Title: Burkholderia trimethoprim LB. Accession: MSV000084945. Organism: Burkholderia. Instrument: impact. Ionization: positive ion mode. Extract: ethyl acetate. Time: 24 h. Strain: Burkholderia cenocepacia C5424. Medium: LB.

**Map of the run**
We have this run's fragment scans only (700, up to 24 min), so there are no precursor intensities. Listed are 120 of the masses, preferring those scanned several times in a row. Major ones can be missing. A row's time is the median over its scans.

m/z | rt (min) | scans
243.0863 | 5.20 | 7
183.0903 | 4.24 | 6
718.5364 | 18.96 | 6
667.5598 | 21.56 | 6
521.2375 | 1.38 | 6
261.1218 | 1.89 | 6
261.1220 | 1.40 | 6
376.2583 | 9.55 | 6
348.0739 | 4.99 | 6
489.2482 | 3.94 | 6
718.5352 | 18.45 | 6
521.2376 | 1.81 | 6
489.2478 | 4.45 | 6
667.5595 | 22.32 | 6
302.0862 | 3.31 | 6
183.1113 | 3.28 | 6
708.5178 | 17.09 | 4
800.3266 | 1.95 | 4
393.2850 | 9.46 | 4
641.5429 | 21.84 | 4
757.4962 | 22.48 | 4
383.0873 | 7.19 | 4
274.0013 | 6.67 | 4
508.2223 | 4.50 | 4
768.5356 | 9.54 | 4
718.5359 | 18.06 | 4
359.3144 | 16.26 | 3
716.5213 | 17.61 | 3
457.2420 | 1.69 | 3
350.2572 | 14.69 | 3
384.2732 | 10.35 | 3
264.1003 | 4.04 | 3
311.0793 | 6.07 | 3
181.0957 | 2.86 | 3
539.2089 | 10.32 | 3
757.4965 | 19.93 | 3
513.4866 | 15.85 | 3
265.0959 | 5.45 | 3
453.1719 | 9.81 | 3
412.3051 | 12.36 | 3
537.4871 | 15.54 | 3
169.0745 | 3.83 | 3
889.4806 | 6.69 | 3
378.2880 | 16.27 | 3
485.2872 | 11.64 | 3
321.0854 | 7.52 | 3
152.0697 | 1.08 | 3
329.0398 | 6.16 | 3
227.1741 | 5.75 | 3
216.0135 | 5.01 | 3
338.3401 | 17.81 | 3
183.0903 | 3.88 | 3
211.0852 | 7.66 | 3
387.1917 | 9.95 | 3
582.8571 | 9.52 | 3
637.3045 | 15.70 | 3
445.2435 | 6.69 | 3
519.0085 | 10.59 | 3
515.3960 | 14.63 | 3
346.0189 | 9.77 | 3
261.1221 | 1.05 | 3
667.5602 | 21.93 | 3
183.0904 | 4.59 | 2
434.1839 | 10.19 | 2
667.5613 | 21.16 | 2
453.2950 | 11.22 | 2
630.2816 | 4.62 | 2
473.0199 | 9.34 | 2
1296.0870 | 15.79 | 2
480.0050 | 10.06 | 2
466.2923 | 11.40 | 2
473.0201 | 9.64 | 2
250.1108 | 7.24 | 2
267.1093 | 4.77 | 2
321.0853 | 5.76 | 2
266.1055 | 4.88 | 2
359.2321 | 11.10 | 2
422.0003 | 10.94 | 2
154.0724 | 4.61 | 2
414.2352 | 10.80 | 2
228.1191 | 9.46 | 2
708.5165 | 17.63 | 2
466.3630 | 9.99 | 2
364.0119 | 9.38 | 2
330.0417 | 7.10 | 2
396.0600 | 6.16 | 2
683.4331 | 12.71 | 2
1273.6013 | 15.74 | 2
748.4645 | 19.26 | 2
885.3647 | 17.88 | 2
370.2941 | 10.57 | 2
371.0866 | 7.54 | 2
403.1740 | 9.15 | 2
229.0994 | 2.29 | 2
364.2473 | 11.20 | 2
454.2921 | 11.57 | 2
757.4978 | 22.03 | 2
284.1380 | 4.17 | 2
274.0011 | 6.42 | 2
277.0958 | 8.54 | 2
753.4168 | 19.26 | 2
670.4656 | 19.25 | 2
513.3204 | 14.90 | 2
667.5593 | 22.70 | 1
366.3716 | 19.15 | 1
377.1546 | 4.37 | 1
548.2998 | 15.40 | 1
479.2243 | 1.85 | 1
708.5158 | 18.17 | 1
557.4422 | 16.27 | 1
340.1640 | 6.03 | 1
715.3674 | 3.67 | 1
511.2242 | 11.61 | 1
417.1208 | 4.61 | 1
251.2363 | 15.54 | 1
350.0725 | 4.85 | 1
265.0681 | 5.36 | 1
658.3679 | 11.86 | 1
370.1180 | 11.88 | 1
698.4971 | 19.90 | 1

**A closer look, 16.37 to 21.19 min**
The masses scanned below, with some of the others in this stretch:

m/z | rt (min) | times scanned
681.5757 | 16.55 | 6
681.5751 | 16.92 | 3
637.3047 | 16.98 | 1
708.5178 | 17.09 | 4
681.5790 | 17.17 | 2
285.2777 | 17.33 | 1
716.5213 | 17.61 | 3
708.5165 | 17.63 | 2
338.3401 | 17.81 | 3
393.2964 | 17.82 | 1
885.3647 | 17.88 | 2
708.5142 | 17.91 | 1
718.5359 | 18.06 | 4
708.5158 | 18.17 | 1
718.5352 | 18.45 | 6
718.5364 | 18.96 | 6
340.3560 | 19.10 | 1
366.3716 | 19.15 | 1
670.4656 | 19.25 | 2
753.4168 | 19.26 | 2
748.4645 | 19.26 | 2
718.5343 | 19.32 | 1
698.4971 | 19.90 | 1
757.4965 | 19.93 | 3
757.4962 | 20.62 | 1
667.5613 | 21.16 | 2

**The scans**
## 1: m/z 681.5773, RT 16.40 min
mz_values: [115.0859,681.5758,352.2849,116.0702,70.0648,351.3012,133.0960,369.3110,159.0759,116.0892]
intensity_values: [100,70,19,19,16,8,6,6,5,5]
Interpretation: [M+H]+ of C40H76N2O6; a weak lead is CCCCCCCCCCCCCC(CC(=O)NC(CCCN)C(=O)O)OC(=O)CC(O)CCCCCCCC1CC1CCCCCC or something close to it. Confidence 0.53. Class: Carboxylic acids and derivatives.
Annotated peaks: 70.0648 C4H8N+; 115.0859 C5H11N2O+; 116.0702 C5H10NO2+; 133.0960 C5H13N2O2+; 159.0759 C6H11N2O3+; 681.5758 precursor

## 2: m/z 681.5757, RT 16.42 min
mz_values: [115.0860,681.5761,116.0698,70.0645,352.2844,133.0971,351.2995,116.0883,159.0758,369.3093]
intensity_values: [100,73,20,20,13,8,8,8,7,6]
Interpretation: [M+H]+ of C40H76N2O6; a weak lead is CCCCCCCCCCCCCC(CC(=O)NC(CCCN)C(=O)O)OC(=O)CC(O)CCCCCCCC1CC1CCCCCC or something close to it. Confidence 0.53. Class: Carboxylic acids and derivatives.
Annotated peaks: 70.0645 C4H8N+; 115.0860 C5H11N2O+; 116.0698 C5H10NO2+; 133.0971 C5H13N2O2+; 159.0758 C6H11N2O3+; 352.2844 C21H38NO3+; 369.3093 C21H41N2O3+; 681.5761 precursor

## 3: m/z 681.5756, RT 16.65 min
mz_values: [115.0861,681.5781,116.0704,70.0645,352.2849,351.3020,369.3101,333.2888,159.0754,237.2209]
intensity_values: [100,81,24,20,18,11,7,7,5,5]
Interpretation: [M+H]+ of C40H76N2O6; a weak lead is CCCCCCCCCCCCCC(CC(=O)NC(CCCN)C(=O)O)OC(=O)CC(O)CCCCCCCC1CC1CCCCCC or something close to it. Confidence 0.53. Class: Carboxylic acids and derivatives.
Annotated peaks: 70.0645 C4H8N+; 115.0861 C5H11N2O+; 116.0704 C5H10NO2+; 159.0754 C6H11N2O3+; 237.2209 C16H29O+; 333.2888 C21H37N2O+; 351.3020 C26H39+; 681.5781 precursor

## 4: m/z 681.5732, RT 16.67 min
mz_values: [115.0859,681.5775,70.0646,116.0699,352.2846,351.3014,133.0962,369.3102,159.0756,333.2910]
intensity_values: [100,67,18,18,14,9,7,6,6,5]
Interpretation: [M+H]+ of C40H76N2O6; a weak lead is CCCCCCCCCCCCCC(CC(=O)NC(CCCN)C(=O)O)OC(=O)CC(O)CCCCCCCC1CC1CCCCCC or something close to it. Confidence 0.53. Class: Carboxylic acids and derivatives.
Annotated peaks: 70.0646 C4H8N+; 115.0859 C5H11N2O+; 116.0699 C5H10NO2+; 133.0962 C5H13N2O2+; 159.0756 C6H11N2O3+; 333.2910 C21H37N2O+; 352.2846 C21H38NO3+; 681.5775 precursor

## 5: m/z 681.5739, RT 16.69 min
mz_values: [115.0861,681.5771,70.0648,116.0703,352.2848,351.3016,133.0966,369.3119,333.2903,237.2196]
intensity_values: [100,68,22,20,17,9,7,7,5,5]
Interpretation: [M+H]+ of C40H76N2O6; a weak lead is CCCCCCCCCCCCCC(CC(=O)NC(CCCN)C(=O)O)OC(=O)CC(O)CCCCCCCC1CC1CCCCCC or something close to it. Confidence 0.53. Class: Carboxylic acids and derivatives.
Annotated peaks: 70.0648 C4H8N+; 115.0861 C5H11N2O+; 116.0703 C5H10NO2+; 133.0966 C5H13N2O2+; 237.2196 C16H29O+; 333.2903 C21H37N2O+; 352.2848 C21H38NO3+; 681.5771 precursor

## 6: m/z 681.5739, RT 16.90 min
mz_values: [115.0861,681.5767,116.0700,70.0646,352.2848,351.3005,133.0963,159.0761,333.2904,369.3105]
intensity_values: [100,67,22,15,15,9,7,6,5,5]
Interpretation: [M+H]+ of C40H76N2O6; a weak lead is CCCCCCCCCCCCCC(CC(=O)NC(CCCN)C(=O)O)OC(=O)CC(O)CCCCCCCC1CC1CCCCCC or something close to it. Confidence 0.53. Class: Carboxylic acids and derivatives.
Annotated peaks: 70.0646 C4H8N+; 115.0861 C5H11N2O+; 116.0700 C5H10NO2+; 133.0963 C5H13N2O2+; 159.0761 C6H11N2O3+; 333.2904 C21H37N2O+; 352.2848 C21H38NO3+; 681.5767 precursor

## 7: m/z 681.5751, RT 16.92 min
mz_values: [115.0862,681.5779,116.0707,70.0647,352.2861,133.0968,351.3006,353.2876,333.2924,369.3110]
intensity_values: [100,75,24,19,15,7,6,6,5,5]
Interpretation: [M+H]+ of C40H76N2O6; a weak lead is CCCCCCCCCCCCCC(CC(=O)NC(CCCN)C(=O)O)OC(=O)CC(O)CCCCCCCC1CC1CCCCCC or something close to it. Confidence 0.53. Class: Carboxylic acids and derivatives.
Annotated peaks: 70.0647 C4H8N+; 115.0862 C5H11N2O+; 116.0707 C5H10NO2+; 133.0968 C5H13N2O2+; 681.5779 precursor

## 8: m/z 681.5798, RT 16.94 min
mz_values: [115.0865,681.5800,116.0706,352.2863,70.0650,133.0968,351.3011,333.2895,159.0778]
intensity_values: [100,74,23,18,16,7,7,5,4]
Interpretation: [M+H]+ of C40H76N2O6; a weak lead is CCCCCCCCCCCCCC(CC(=O)NC(CCCN)C(=O)O)OC(=O)CC(O)CCCCCCCC1CC1CCCCCC or something close to it. Confidence 0.53. Class: Carboxylic acids and derivatives.
Annotated peaks: 70.0650 C4H8N+; 115.0865 C5H11N2O+; 116.0706 C5H10NO2+; 133.0968 C5H13N2O2+; 333.2895 C21H37N2O+; 681.5800 precursor

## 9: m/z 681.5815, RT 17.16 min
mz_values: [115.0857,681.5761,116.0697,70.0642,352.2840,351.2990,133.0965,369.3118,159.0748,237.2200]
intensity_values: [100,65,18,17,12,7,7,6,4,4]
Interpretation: [M+H]+ of C40H76N2O6; a weak lead is CCCCCCCCCCCCCC(CC(=O)NC(CCCN)C(=O)O)OC(=O)CC(O)CCCCCCCC1CC1CCCCCC or something close to it. Confidence 0.53. Class: Carboxylic acids and derivatives.
Annotated peaks: 70.0642 C4H8N+; 115.0857 C5H11N2O+; 116.0697 C5H10NO2+; 133.0965 C5H13N2O2+; 351.2990 C21H39N2O2+; 352.2840 C21H38NO3+; 681.5761 precursor

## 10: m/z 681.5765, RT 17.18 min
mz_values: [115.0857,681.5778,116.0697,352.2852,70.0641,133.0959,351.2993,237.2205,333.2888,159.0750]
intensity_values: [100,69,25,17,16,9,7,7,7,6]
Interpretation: [M+H]+ of C40H76N2O6; a weak lead is CCCCCCCCCCCCCC(CC(=O)NC(CCCN)C(=O)O)OC(=O)CC(O)CCCCCCCC1CC1CCCCCC or something close to it. Confidence 0.53. Class: Carboxylic acids and derivatives.
Annotated peaks: 70.0641 C4H8N+; 115.0857 C5H11N2O+; 116.0697 C5H10NO2+; 133.0959 C5H13N2O2+; 159.0750 C6H11N2O3+; 237.2205 C16H29O+; 333.2888 C21H37N2O+; 351.2993 C21H39N2O2+; 681.5778 precursor

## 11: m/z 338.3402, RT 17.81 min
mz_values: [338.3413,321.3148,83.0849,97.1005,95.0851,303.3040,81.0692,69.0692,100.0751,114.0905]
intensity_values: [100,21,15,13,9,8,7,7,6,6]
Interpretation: Likely formula C22H43NO ([M+H]+, ion C22H44NO+). Confidence 0.96. Class: Fatty Acyls.
Annotated peaks: 69.0692 C5H9+; 81.0692 C6H9+; 83.0849 C6H11+; 95.0851 C7H11+; 97.1005 C7H13+; 100.0751 C5H10NO+; 114.0905 C6H12NO+; 303.3040 C22H39+ (loss of H2O + NH3); 321.3148 C22H41O+ (loss of NH3); 338.3413 precursor

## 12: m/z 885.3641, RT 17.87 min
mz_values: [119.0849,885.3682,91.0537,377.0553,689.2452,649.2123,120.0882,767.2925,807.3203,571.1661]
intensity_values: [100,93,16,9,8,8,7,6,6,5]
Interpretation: [M+H]+ of C53H58O8P2; best candidate, uncertain: CC(C)(c1ccccc1)c1ccc(OP2(=O)OCC3(CO2)COP(=O)(Oc2ccc(C(C)(C)c4ccccc4)cc2C(C)(C)c2ccccc2)OC3)c(C(C)(C)c2ccccc2)c1. A better scan would help confirm this. Confidence 0.52.
Ranked candidates for C53H58O8P2 [M+H]+: CC(C)(c1ccccc1)c1ccc(OP2(=O)OCC3(CO2)COP(=O)(Oc2ccc(C(C)(C)c4ccccc4)cc2C(C)(C)c2ccccc2)OC3)c(C(C)(C)c2ccccc2)c1 (52%); other (48%)
Annotated peaks: 91.0537 C7H7+; 119.0849 C9H11+; 807.3203 C47H53O8P2+ (loss of C6H6); 885.3682 precursor

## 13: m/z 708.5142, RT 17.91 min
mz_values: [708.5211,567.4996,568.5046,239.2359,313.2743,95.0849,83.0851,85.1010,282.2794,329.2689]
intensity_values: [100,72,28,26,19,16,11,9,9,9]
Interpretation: Precursor loses C2H8NO4P to 567.4996. Low-mass fragments fit 95.0849 C7H11+, 85.1010 C6H13+, 83.0851 C6H11+. Tentative formulas, best first: C37H75NO9P+, score 0.48. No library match.

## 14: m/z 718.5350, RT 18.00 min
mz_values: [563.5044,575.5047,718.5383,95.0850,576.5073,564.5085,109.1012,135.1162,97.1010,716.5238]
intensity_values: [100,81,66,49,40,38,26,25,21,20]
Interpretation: Likely formula C39H76NO8P ([M+H]+, ion C39H77NO8P+). Confidence 0.95. Class: Glycerophospholipids.
Ranked candidates for C39H76NO8P [M+H]+: CCCCCCCCC=CCCCCCCCC(=O)OCC(COP(=O)(O)OCCNC)OC(=O)CCCCCCCCCCCCCC (8%); CCCCCCCC=CCCCCCCCC(=O)OC(COC(=O)CCCCCCCCCCCCCCC)COP(=O)(O)OCCNC (in silico) (3%); other (89%)
Annotated peaks: 95.0850 C7H11+; 97.1010 C7H13+; 109.1012 C8H13+; 135.1162 C10H15+; 563.5044 C36H67O4+; 575.5047 C37H67O4+; 718.5383 precursor

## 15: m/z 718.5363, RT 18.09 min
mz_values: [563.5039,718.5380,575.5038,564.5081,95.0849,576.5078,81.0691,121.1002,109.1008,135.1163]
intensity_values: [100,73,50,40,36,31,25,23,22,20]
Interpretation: Probably PE 34:1, C39H76NO8P, as [M+H]+. Confidence 0.80.
Annotated peaks: 81.0691 C6H9+; 95.0849 C7H11+; 109.1008 C8H13+; 121.1002 C9H13+; 135.1163 C10H15+; 563.5039 C36H67O4+; 575.5038 C37H67O4+; 576.5078 C33H71NO4P+; 718.5380 precursor

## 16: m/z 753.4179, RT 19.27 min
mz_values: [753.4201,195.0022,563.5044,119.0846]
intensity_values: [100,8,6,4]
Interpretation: Reads as siloxane background ion. A better scan would help confirm this. Confidence 0.93.

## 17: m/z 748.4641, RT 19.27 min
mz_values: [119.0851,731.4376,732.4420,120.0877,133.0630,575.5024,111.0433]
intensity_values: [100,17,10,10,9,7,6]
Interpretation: Precursor loses NH3 to 731.4376. Low-mass fragments fit 119.0851 C9H11+. Tentative formulas, best first: C40H66N3O10+, score 0.10. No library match.

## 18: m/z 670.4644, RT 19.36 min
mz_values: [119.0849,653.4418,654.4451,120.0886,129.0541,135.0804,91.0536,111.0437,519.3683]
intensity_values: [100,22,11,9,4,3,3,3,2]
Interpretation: Tentative composition C40H64NO7+. Confidence 0.77.
Annotated peaks: 119.0849 C9H11+; 129.0541 C6H9O3+; 653.4418 C40H61O7+ (loss of NH3)

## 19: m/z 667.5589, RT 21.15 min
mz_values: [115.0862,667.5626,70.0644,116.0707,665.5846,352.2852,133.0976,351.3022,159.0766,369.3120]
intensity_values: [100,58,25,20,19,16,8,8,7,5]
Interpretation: Likely formula C39H74N2O6 ([M+H]+, ion C39H75N2O6+). Confidence 0.87. Class: Carboxylic acids and derivatives.
Ranked candidates for C39H74N2O6 [M+H]+: CCCCCCC=CCCCCCCCC(O)CC(=O)OC(CCCCCCCCCCCCC)CC(=O)NC(CCCN)C(=O)O (in silico) (11%); other (89%)
Annotated peaks: 70.0644 C4H8N+; 115.0862 C5H11N2O+; 116.0707 C5H10NO2+; 133.0976 C5H13N2O2+; 159.0766 C6H11N2O3+; 351.3022 C26H39+; 369.3120 C21H41N2O3+; 667.5626 precursor

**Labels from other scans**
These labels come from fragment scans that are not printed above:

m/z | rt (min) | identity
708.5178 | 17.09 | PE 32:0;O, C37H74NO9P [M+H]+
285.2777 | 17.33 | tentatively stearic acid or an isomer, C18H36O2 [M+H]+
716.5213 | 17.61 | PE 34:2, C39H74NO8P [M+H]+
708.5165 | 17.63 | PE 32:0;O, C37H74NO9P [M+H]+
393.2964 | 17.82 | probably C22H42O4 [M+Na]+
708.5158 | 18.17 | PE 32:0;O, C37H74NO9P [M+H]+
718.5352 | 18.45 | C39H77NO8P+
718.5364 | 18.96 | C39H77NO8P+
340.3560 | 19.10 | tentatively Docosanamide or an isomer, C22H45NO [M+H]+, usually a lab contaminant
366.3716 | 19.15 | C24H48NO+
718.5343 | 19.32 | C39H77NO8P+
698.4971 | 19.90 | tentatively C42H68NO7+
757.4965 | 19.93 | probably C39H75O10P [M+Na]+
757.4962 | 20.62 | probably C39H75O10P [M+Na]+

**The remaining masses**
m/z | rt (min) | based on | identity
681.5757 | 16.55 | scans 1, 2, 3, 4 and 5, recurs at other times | tentatively CCCCCCCCCCCCCC(CC(=O)NC(CCCN)C(=O)O)OC(=O)CC(O)CCCCCCCC1CC1CCCCCC or an isomer, C40H76N2O6 [M+H]+ (perhaps background, or a peak's tail)
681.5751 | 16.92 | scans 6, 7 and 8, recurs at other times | tentatively CCCCCCCCCCCCCC(CC(=O)NC(CCCN)C(=O)O)OC(=O)CC(O)CCCCCCCC1CC1CCCCCC or an isomer, C40H76N2O6 [M+H]+ (perhaps background, or a peak's tail)
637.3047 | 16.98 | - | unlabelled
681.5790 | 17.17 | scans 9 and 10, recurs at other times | tentatively CCCCCCCCCCCCCC(CC(=O)NC(CCCN)C(=O)O)OC(=O)CC(O)CCCCCCCC1CC1CCCCCC or an isomer, C40H76N2O6 [M+H]+ (perhaps background, or a peak's tail)
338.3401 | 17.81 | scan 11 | probably C22H43NO [M+H]+
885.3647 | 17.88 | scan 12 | tentatively CC(C)(c1ccccc1)c1ccc(OP2(=O)OCC3(CO2)COP(=O)(Oc2ccc(C(C)(C)c4ccccc4)cc2C(C)(C)c2ccccc2)OC3)c(C(C)(C)c2ccccc2)c1, C53H58O8P2 [M+H]+, usually a lab contaminant
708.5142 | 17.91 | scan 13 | unlabelled
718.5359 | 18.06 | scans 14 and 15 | likely PE 34:1, C39H76NO8P [M+H]+
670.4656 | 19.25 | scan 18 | tentatively C40H64NO7+
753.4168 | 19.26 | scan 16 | probably a siloxane background ion
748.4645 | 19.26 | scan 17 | unlabelled
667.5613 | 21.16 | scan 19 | probably C39H74N2O6 [M+H]+